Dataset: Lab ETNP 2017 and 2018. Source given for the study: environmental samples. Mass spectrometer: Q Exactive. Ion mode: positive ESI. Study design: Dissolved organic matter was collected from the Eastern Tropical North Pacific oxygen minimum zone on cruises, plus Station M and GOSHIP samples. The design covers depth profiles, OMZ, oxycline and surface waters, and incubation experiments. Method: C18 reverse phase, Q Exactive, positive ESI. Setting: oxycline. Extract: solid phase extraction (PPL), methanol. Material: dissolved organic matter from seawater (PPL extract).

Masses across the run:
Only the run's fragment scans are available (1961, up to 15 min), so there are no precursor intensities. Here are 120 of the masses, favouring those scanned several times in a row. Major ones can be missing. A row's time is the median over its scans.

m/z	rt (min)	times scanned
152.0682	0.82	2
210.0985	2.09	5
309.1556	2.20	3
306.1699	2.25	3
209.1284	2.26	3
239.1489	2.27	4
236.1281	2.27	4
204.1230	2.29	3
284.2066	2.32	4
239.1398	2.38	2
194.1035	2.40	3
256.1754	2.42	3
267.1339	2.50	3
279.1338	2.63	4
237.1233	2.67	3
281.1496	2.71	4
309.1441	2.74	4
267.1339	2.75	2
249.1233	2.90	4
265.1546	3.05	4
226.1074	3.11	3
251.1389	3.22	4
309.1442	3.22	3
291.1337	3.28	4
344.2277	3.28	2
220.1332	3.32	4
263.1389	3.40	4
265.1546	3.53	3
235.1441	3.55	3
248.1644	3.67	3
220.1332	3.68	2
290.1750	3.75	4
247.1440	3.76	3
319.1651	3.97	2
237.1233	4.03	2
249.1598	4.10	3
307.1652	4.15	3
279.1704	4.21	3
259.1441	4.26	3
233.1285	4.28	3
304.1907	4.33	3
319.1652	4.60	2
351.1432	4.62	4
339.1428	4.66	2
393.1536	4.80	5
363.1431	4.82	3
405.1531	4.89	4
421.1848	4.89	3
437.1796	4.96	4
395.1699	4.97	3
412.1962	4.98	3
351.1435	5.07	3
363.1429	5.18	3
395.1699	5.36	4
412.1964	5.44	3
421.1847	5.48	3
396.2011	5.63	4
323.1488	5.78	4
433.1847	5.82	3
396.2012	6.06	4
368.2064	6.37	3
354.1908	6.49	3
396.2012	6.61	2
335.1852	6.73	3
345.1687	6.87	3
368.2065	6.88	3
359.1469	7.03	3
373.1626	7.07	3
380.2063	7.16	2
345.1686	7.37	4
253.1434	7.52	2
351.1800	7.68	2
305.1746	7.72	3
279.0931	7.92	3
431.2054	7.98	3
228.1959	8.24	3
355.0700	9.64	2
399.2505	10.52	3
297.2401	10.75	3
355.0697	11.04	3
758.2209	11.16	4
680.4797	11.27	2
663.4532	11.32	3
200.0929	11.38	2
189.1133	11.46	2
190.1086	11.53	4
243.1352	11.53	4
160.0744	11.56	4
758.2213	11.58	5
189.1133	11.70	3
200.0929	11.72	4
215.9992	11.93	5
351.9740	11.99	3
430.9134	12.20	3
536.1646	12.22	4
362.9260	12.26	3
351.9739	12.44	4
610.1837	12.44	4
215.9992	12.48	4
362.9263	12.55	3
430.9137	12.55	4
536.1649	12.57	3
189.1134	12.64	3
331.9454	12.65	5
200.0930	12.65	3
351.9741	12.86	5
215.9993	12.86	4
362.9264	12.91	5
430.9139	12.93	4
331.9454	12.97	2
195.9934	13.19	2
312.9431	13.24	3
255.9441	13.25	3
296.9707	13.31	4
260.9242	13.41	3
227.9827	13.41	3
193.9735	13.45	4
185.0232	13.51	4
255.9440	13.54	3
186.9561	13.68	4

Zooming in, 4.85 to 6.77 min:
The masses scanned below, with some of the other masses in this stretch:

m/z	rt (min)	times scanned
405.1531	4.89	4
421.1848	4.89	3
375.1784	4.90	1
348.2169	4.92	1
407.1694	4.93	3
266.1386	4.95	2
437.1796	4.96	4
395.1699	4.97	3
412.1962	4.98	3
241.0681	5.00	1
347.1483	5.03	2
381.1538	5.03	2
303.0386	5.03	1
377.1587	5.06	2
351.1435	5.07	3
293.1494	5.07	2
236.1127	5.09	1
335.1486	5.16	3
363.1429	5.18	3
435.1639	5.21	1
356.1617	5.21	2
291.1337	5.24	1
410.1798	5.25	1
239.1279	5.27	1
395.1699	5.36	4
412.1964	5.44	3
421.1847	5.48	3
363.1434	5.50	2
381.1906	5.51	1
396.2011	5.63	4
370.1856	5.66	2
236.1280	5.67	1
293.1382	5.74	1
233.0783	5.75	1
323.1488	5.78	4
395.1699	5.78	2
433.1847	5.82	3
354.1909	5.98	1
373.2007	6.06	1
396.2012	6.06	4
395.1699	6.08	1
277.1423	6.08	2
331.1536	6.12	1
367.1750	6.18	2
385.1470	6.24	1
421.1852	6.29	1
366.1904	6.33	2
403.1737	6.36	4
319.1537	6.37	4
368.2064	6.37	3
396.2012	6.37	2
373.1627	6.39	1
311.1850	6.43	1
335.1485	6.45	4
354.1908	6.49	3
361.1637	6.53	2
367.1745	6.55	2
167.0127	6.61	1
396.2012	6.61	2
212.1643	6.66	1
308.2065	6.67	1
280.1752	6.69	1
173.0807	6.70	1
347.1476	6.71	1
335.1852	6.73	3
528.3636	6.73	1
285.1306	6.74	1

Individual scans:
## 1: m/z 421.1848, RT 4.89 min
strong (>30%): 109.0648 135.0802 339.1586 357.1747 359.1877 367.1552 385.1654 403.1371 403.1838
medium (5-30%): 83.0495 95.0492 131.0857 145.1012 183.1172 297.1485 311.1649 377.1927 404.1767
Small ions: 145.1012 C11H13+, 135.0802 C9H11O+, 131.0857 C10H11+, 109.0648 C7H9O+, 95.0492 C6H7O+, 83.0495 C5H7O+.

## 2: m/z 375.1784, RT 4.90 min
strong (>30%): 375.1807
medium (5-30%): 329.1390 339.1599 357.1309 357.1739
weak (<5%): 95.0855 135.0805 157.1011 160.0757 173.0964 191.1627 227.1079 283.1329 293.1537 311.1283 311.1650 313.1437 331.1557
Small ions: 157.1011 C12H13+, 135.0805 C9H11O+, 95.0855 C7H11+.

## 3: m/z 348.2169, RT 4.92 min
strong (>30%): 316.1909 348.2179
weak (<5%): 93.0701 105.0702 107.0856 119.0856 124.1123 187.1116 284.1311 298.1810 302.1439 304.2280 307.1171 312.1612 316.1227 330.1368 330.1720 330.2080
Likely formula C20H29NO4 ([M+H]+, ion C20H30NO4+). (p = 0.83).
Annotated peaks: 124.1123 = C8H14N+; 316.1909 = C19H26NO3+ (CH4O lost); 348.2179 = precursor

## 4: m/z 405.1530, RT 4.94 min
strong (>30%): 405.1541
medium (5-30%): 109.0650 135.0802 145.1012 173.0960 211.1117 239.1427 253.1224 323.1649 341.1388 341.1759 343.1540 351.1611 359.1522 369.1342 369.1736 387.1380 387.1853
Tentative composition C21H25O8+. A better scan would help confirm this. (p = 0.70).
Annotated peaks: 109.0650 = C7H9O+; 135.0802 = C9H11O+; 145.1012 = C11H13+; 173.0960 = C12H13O+; 211.1117 = C15H15O+; 239.1427 = C17H19O+; 253.1224 = C17H17O2+; 341.1388 = C20H21O5+ (CH2O2 + H2O lost); 343.1540 = C20H23O5+ (CH2O3 lost); 369.1342 = C21H21O6+ (2 H2O lost); 405.1541 = precursor

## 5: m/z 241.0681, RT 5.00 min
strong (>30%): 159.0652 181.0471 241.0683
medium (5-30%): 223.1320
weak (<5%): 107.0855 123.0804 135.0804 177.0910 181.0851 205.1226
[M+Na]+ of C9H14O6, probably triacetin, CC(=O)OCC(COC(C)=O)OC(C)=O. (p = 0.89). Class: Glycerolipids.
Annotated peaks: 159.0652 = C7H11O4+ (C2H3NaO2 lost); 181.0471 = C7H10NaO4+ (C2H4O2 lost); 241.0683 = precursor
Candidates for C9H14O6 [M+Na]+, with the chance of each: triacetin, CC(=O)OCC(COC(C)=O)OC(C)=O: 0.89; something else: 0.11

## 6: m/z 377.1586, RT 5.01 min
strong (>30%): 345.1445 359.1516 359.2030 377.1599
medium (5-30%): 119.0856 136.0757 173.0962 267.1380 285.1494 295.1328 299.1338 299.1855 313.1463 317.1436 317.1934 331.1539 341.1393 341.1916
Likely formula C20H24O7 ([M+H]+, ion C20H25O7+).

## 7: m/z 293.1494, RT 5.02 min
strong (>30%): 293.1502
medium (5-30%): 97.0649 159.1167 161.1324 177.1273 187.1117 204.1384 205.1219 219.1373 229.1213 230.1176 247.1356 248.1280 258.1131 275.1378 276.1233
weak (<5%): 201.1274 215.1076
Likely formula C15H20N2O4 ([M+H]+, ion C15H21N2O4+). (p = 0.71).
Annotated peaks: 97.0649 = C6H9O+; 159.1167 = C12H15+; 161.1324 = C12H17+; 177.1273 = C12H17O+; 187.1117 = C13H15O+; 201.1274 = C14H17O+ (CH4N2O3 lost); 204.1384 = C13H18NO+ (C2H3NO3 lost); 205.1219 = C13H17O2+ (C2H4N2O2 lost); 215.1076 = C14H15O2+ (CH6N2O2 lost); 219.1373 = C14H19O2+ (CH2N2O2 lost); 230.1176 = C14H16NO2+ (CH5NO2 lost); 248.1280 = C14H18NO3+ (CH3NO lost); 258.1131 = C15H16NO3+ (H2O + NH3 lost); 276.1233 = C15H18NO4+ (NH3 lost); 293.1502 = precursor

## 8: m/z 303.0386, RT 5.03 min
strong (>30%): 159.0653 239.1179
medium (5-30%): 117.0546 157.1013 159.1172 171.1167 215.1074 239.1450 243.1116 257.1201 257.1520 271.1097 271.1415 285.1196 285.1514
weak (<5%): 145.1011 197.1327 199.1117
Small ions: 159.0653 C7H11O4+, 117.0546 C5H9O3+.

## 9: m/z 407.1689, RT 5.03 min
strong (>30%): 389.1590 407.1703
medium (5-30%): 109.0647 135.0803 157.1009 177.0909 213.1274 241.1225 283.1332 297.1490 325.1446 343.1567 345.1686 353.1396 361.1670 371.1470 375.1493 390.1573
Likely formula C21H26O8 ([M+H]+, ion C21H27O8+). A better scan would help confirm this. (p = 0.72).
Annotated peaks: 109.0647 = C7H9O+; 135.0803 = C9H11O+; 157.1009 = C12H13+; 177.0909 = C11H13O2+; 213.1274 = C15H17O+; 241.1225 = C16H17O2+; 283.1332 = C18H19O3+; 297.1490 = C19H21O3+; 325.1446 = C20H21O4+; 345.1686 = C20H25O5+ (CH2O3 lost); 353.1396 = C21H21O5+ (3 H2O lost); 389.1590 = C21H25O7+ (H2O lost); 407.1703 = precursor

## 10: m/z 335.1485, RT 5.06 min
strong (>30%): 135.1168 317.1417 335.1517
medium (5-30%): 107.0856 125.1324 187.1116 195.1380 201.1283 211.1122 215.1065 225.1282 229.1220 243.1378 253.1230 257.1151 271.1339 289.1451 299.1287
Losses from the precursor: 2 H2O to 299.1287, CH2O2 + H2O to 271.1339. Small ions: 135.1168 C10H15+, 125.1324 C9H17+, 107.0856 C8H11+.

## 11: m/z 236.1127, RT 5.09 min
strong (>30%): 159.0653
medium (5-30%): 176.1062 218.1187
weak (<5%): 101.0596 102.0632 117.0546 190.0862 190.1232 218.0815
[M+NH4]+ of C9H14O6; probably triacetin, CC(=O)OCC(COC(C)=O)OC(C)=O or a near isomer. (p = 0.74).
Annotated peaks: 101.0596 = C5H9O2+; 159.0653 = C7H11O4+ (C2H7NO2 lost)
Candidates for C9H14O6 [M+NH4]+, with the chance of each: triacetin, CC(=O)OCC(COC(C)=O)OC(C)=O: 0.40; 1,1-diacetyloxypropan-2-yl acetate, CC(=O)OC(C)C(OC(C)=O)OC(C)=O: 0.04; something else: 0.56

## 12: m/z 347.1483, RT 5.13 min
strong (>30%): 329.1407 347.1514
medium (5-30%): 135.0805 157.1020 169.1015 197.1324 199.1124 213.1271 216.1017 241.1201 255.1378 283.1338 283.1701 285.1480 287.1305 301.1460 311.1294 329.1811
Small ions: 169.1015 C13H13+, 135.0805 C9H11O+.

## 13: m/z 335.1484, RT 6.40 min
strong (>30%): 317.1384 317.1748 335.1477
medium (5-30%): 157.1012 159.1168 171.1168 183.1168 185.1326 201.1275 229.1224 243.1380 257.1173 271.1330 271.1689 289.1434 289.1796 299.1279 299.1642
Likely formula C18H22O6 ([M+H]+, ion C18H23O6+). (p = 0.74).
Annotated peaks: 157.1012 = C12H13+; 159.1168 = C12H15+; 171.1168 = C13H15+; 183.1168 = C14H15+; 185.1326 = C14H17+; 201.1275 = C14H17O+; 229.1224 = C15H17O2+; 243.1380 = C16H19O2+ (C2H4O4 lost); 257.1173 = C16H17O3+ (C2H6O3 lost); 271.1330 = C17H19O3+ (CH2O2 + H2O lost); 289.1434 = C17H21O4+ (CH2O2 lost); 299.1279 = C18H19O4+ (2 H2O lost); 317.1384 = C18H21O5+ (H2O lost); 335.1477 = precursor

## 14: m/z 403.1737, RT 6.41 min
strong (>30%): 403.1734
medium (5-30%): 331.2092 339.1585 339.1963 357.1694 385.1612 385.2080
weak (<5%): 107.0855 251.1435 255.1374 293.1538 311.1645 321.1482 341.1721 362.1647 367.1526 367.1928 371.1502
Tentative composition C22H27O7+. A better scan would help confirm this. (p = 0.88).
Annotated peaks: 107.0855 = C8H11+; 251.1435 = C18H19O+; 255.1374 = C17H19O2+; 293.1538 = C20H21O2+; 311.1645 = C20H23O3+ (C2H4O4 lost); 321.1482 = C21H21O3+; 339.1585 = C21H23O4+ (CH2O2 + H2O lost); 357.1694 = C21H25O5+ (CH2O2 lost); 371.1502 = C21H23O6+ (CH4O lost); 403.1734 = precursor

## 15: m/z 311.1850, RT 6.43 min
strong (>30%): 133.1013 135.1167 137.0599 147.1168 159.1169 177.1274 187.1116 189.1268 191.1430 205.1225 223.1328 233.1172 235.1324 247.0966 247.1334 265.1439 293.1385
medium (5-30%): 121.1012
Likely formula C17H26O5 ([M+H]+, ion C17H27O5+). (p = 0.81).
Annotated peaks: 121.1012 = C9H13+; 133.1013 = C10H13+; 135.1167 = C10H15+; 137.0599 = C8H9O2+; 147.1168 = C11H15+; 159.1169 = C12H15+; 177.1274 = C12H17O+; 189.1268 = C13H17O+; 191.1430 = C13H19O+; 205.1225 = C13H17O2+; 223.1328 = C13H19O3+ (C4H8O2 lost); 233.1172 = C14H17O3+; 235.1324 = C14H19O3+ (C3H8O2 lost); 247.1334 = C15H19O3+; 265.1439 = C15H21O4+ (C2H6O lost)

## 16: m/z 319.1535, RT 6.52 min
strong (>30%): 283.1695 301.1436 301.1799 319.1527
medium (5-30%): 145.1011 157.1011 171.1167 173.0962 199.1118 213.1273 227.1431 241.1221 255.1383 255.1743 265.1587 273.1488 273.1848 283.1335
Composition C18H23O5+; not identified further. May be an in-source fragment. (p = 1.00).
Annotated peaks: 145.1011 = C11H13+; 157.1011 = C12H13+; 171.1167 = C13H15+; 173.0962 = C12H13O+; 199.1118 = C14H15O+; 213.1273 = C15H17O+; 227.1431 = C16H19O+ (C2H4O4 lost); 241.1221 = C16H17O2+ (C2H6O3 lost); 255.1383 = C17H19O2+ (CH2O2 + H2O lost); 273.1488 = C17H21O3+ (CH2O2 lost); 283.1335 = C18H19O3+ (2 H2O lost); 301.1436 = C18H21O4+ (H2O lost); 319.1527 = precursor

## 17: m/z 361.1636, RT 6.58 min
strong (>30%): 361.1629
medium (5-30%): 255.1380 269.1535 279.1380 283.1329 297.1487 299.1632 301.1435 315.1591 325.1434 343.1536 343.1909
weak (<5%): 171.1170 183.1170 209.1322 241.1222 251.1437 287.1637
Likely formula C20H24O6 ([M+H]+, ion C20H25O6+). (p = 0.88).
Annotated peaks: 171.1170 = C13H15+; 183.1170 = C14H15+; 209.1322 = C16H17+; 241.1222 = C16H17O2+; 251.1437 = C18H19O+; 255.1380 = C17H19O2+; 269.1535 = C18H21O2+ (C2H4O4 lost); 279.1380 = C19H19O2+; 283.1329 = C18H19O3+ (C2H6O3 lost); 287.1637 = C18H23O3+ (C2H2O3 lost); 297.1487 = C19H21O3+ (CH2O2 + H2O lost); 301.1435 = C18H21O4+ (C2H4O2 lost); 315.1591 = C19H23O4+ (CH2O2 lost); 325.1434 = C20H21O4+ (2 H2O lost); 343.1536 = C20H23O5+ (H2O lost); 361.1629 = precursor

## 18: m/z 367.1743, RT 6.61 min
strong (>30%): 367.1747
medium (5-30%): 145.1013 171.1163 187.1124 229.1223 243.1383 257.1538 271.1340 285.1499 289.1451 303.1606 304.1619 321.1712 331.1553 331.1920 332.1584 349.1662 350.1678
Likely formula C19H26O7 ([M+H]+, ion C19H27O7+). (p = 0.95).
Annotated peaks: 145.1013 = C11H13+; 171.1163 = C13H15+; 187.1124 = C13H15O+; 229.1223 = C15H17O2+; 243.1383 = C16H19O2+; 257.1538 = C17H21O2+; 331.1553 = C19H23O5+ (2 H2O lost); 367.1747 = precursor

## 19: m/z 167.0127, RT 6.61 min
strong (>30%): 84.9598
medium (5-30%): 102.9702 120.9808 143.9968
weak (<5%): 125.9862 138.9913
Likely inorganic or metal-containing ion. (p = 0.80)

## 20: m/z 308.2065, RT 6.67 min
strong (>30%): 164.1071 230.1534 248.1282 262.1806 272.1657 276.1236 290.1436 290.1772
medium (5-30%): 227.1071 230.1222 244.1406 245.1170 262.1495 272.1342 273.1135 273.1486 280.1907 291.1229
Tentative composition C14H30NO6+. The call may need more than this one scan. Much of the strong signal is not assigned to this ion.

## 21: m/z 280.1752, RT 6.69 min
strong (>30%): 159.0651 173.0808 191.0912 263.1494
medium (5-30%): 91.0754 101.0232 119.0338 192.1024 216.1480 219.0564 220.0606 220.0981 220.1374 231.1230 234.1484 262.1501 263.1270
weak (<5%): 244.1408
Likely formula C12H22O6 ([M+NH4]+, ion C12H26NO6+). (p = 0.96).
Annotated peaks: 91.0754 = C4H11O2+; 101.0232 = C4H5O3+; 119.0338 = C4H7O4+; 191.0912 = C8H15O5+ (C4H11NO lost); 192.1024 = C11H14NO2+; 231.1230 = C11H19O5+; 263.1494 = C12H23O6+ (NH3 lost)
Candidates for C12H22O6 [M+NH4]+, with the chance of each: bis(2-methoxypropyl) butanedioate, COC(C)COC(=O)CCC(=O)OCC(C)OC: 0.15; bis(3-methoxypropyl) butanedioate, COCCCOC(=O)CCC(=O)OCCCOC (in silico): 0.13; bis(2-methoxypropyl) 2-methylpropanedioate, COC(C)COC(=O)C(C)C(=O)OCC(C)OC: 0.03; bis(1-methoxypropan-2-yl) butanedioate, COCC(C)OC(=O)CCC(=O)OC(C)COC (in silico): 0.03; something else: 0.66

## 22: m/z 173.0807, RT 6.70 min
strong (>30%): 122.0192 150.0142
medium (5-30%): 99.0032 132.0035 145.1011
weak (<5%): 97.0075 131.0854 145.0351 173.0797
Tentative composition C8H13O4+. Another ion of the same compound would help confirm this. Much of the strong signal is not assigned to this ion.

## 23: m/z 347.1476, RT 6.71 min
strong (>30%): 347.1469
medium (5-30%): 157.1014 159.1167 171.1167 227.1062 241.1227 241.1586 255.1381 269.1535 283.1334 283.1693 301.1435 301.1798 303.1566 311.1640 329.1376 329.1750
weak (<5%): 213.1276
Losses from the precursor: H2O to 329.1376, CH2O2 to 301.1435, C6H8O6 to 171.1167. Small ions: 171.1167 C13H15+, 159.1167 C12H15+, 157.1014 C12H13+.

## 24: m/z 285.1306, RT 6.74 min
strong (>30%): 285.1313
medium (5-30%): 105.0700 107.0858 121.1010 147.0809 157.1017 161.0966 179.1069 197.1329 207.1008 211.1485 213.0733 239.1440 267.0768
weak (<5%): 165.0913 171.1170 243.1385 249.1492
Appears at about the same time as scan 21, and the two masses fit one molecule, C12H22O6, as [M+NH4]+ there and [M+Na]+ here. That would make the ion C12H22NaO6+.
Annotated peaks: 105.0700 = C8H9+; 107.0858 = C8H11+; 121.1010 = C9H13+; 147.0809 = C10H11O+; 161.0966 = C11H13O+; 165.0913 = C10H13O2+; 179.1069 = C11H15O2+; 207.1008 = C12H15O3+; 213.0733 = C8H14NaO5+ (C4H8O lost); 285.1313 = precursor
Candidates for C12H22O6 [M+Na]+, with the chance of each: bis(2-ethoxyethyl) butanedioate, CCOCCOC(=O)CCC(=O)OCCOCC: 0.10; something else: 0.90

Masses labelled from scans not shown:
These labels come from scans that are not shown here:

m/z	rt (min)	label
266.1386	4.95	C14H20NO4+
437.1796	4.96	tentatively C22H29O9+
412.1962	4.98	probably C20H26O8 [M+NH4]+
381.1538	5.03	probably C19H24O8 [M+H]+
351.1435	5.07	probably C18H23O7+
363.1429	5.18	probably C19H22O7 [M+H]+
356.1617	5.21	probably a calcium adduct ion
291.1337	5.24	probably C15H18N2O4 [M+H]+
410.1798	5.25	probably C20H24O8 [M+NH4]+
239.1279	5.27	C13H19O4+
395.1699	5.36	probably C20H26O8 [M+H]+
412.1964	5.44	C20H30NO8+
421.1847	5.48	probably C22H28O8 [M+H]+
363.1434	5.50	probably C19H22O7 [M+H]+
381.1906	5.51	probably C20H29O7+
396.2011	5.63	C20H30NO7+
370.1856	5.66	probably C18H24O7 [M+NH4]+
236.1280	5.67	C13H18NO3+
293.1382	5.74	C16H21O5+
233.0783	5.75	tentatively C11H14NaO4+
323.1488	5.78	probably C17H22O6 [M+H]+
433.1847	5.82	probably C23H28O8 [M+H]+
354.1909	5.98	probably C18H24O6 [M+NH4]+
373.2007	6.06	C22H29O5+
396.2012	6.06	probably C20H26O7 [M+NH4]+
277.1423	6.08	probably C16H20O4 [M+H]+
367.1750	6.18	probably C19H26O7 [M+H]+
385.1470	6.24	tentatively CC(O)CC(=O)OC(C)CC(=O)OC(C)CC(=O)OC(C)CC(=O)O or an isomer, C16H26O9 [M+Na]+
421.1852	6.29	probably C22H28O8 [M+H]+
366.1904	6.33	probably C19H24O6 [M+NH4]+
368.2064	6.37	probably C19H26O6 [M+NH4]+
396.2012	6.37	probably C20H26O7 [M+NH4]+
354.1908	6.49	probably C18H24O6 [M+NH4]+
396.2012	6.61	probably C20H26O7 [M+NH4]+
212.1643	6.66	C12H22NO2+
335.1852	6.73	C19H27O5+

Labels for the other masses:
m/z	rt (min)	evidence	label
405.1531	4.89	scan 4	tentatively C21H25O8+
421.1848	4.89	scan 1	unknown
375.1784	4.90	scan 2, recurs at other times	unknown (perhaps background, or a peak's tail)
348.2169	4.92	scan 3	probably C20H29NO4 [M+H]+
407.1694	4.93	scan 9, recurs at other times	probably C21H26O8 [M+H]+ (perhaps background, or a peak's tail)
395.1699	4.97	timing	probably [M+H]+ of the molecule that gives 412.1962 (C20H26O8)
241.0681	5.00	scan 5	likely triacetin, C9H14O6 [M+Na]+
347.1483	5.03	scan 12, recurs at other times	unknown (perhaps background, or a peak's tail)
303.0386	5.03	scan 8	unknown
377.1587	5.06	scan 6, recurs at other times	probably C20H24O7 [M+H]+ (perhaps background, or a peak's tail)
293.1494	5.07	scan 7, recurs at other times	probably C15H20N2O4 [M+H]+ (perhaps background, or a peak's tail)
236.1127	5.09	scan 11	likely triacetin or an isomer, C9H14O6 [M+NH4]+
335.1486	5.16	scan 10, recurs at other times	unknown (perhaps background, or a peak's tail)
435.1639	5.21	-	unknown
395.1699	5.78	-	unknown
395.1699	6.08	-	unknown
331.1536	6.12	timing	probably [M+H-2H2O]+ of the molecule that gives 367.1750 (C19H26O7)
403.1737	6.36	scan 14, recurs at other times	tentatively C22H27O7+ (perhaps background, or a peak's tail)
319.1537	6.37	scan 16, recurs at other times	C18H23O5+ (perhaps background, or a peak's tail)
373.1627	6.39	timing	probably [M+Na]+ of the molecule that gives 368.2064 (C19H26O6)
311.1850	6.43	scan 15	probably C17H26O5 [M+H]+
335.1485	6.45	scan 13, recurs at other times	probably C18H22O6 [M+H]+ (perhaps background, or a peak's tail)
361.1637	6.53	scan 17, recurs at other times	probably C20H24O6 [M+H]+ (perhaps background, or a peak's tail)
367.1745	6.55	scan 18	probably C19H26O7 [M+H]+
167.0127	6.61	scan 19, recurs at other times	probably an inorganic or metal-containing ion (perhaps background, or a peak's tail)
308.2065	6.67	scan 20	tentatively C14H30NO6+ (the spectrum may be mixed)
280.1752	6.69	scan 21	probably C12H22O6 [M+NH4]+
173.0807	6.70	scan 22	tentatively C8H13O4+ (the spectrum may be mixed)
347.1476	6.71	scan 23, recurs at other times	unknown (perhaps background, or a peak's tail)
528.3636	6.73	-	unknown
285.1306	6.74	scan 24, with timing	probably [M+Na]+ of the molecule that gives 280.1752 (C12H22O6)

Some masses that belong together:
- At 4.98 min, 2 masses probably come from one molecule, C20H26O8: 412.1962 [M+NH4]+ and 395.1699 [M+H]+.
- At 6.18 min, 2 masses probably come from one molecule, C19H26O7: 367.1750 [M+H]+ and 331.1536 [M+H-2H2O]+.
- At 6.37 min, 2 masses probably come from one molecule, C19H26O6: 368.2064 [M+NH4]+ and 373.1627 [M+Na]+.
- At 6.69 min, 2 masses probably come from one molecule, C12H22O6: 280.1752 [M+NH4]+ and 285.1306 [M+Na]+.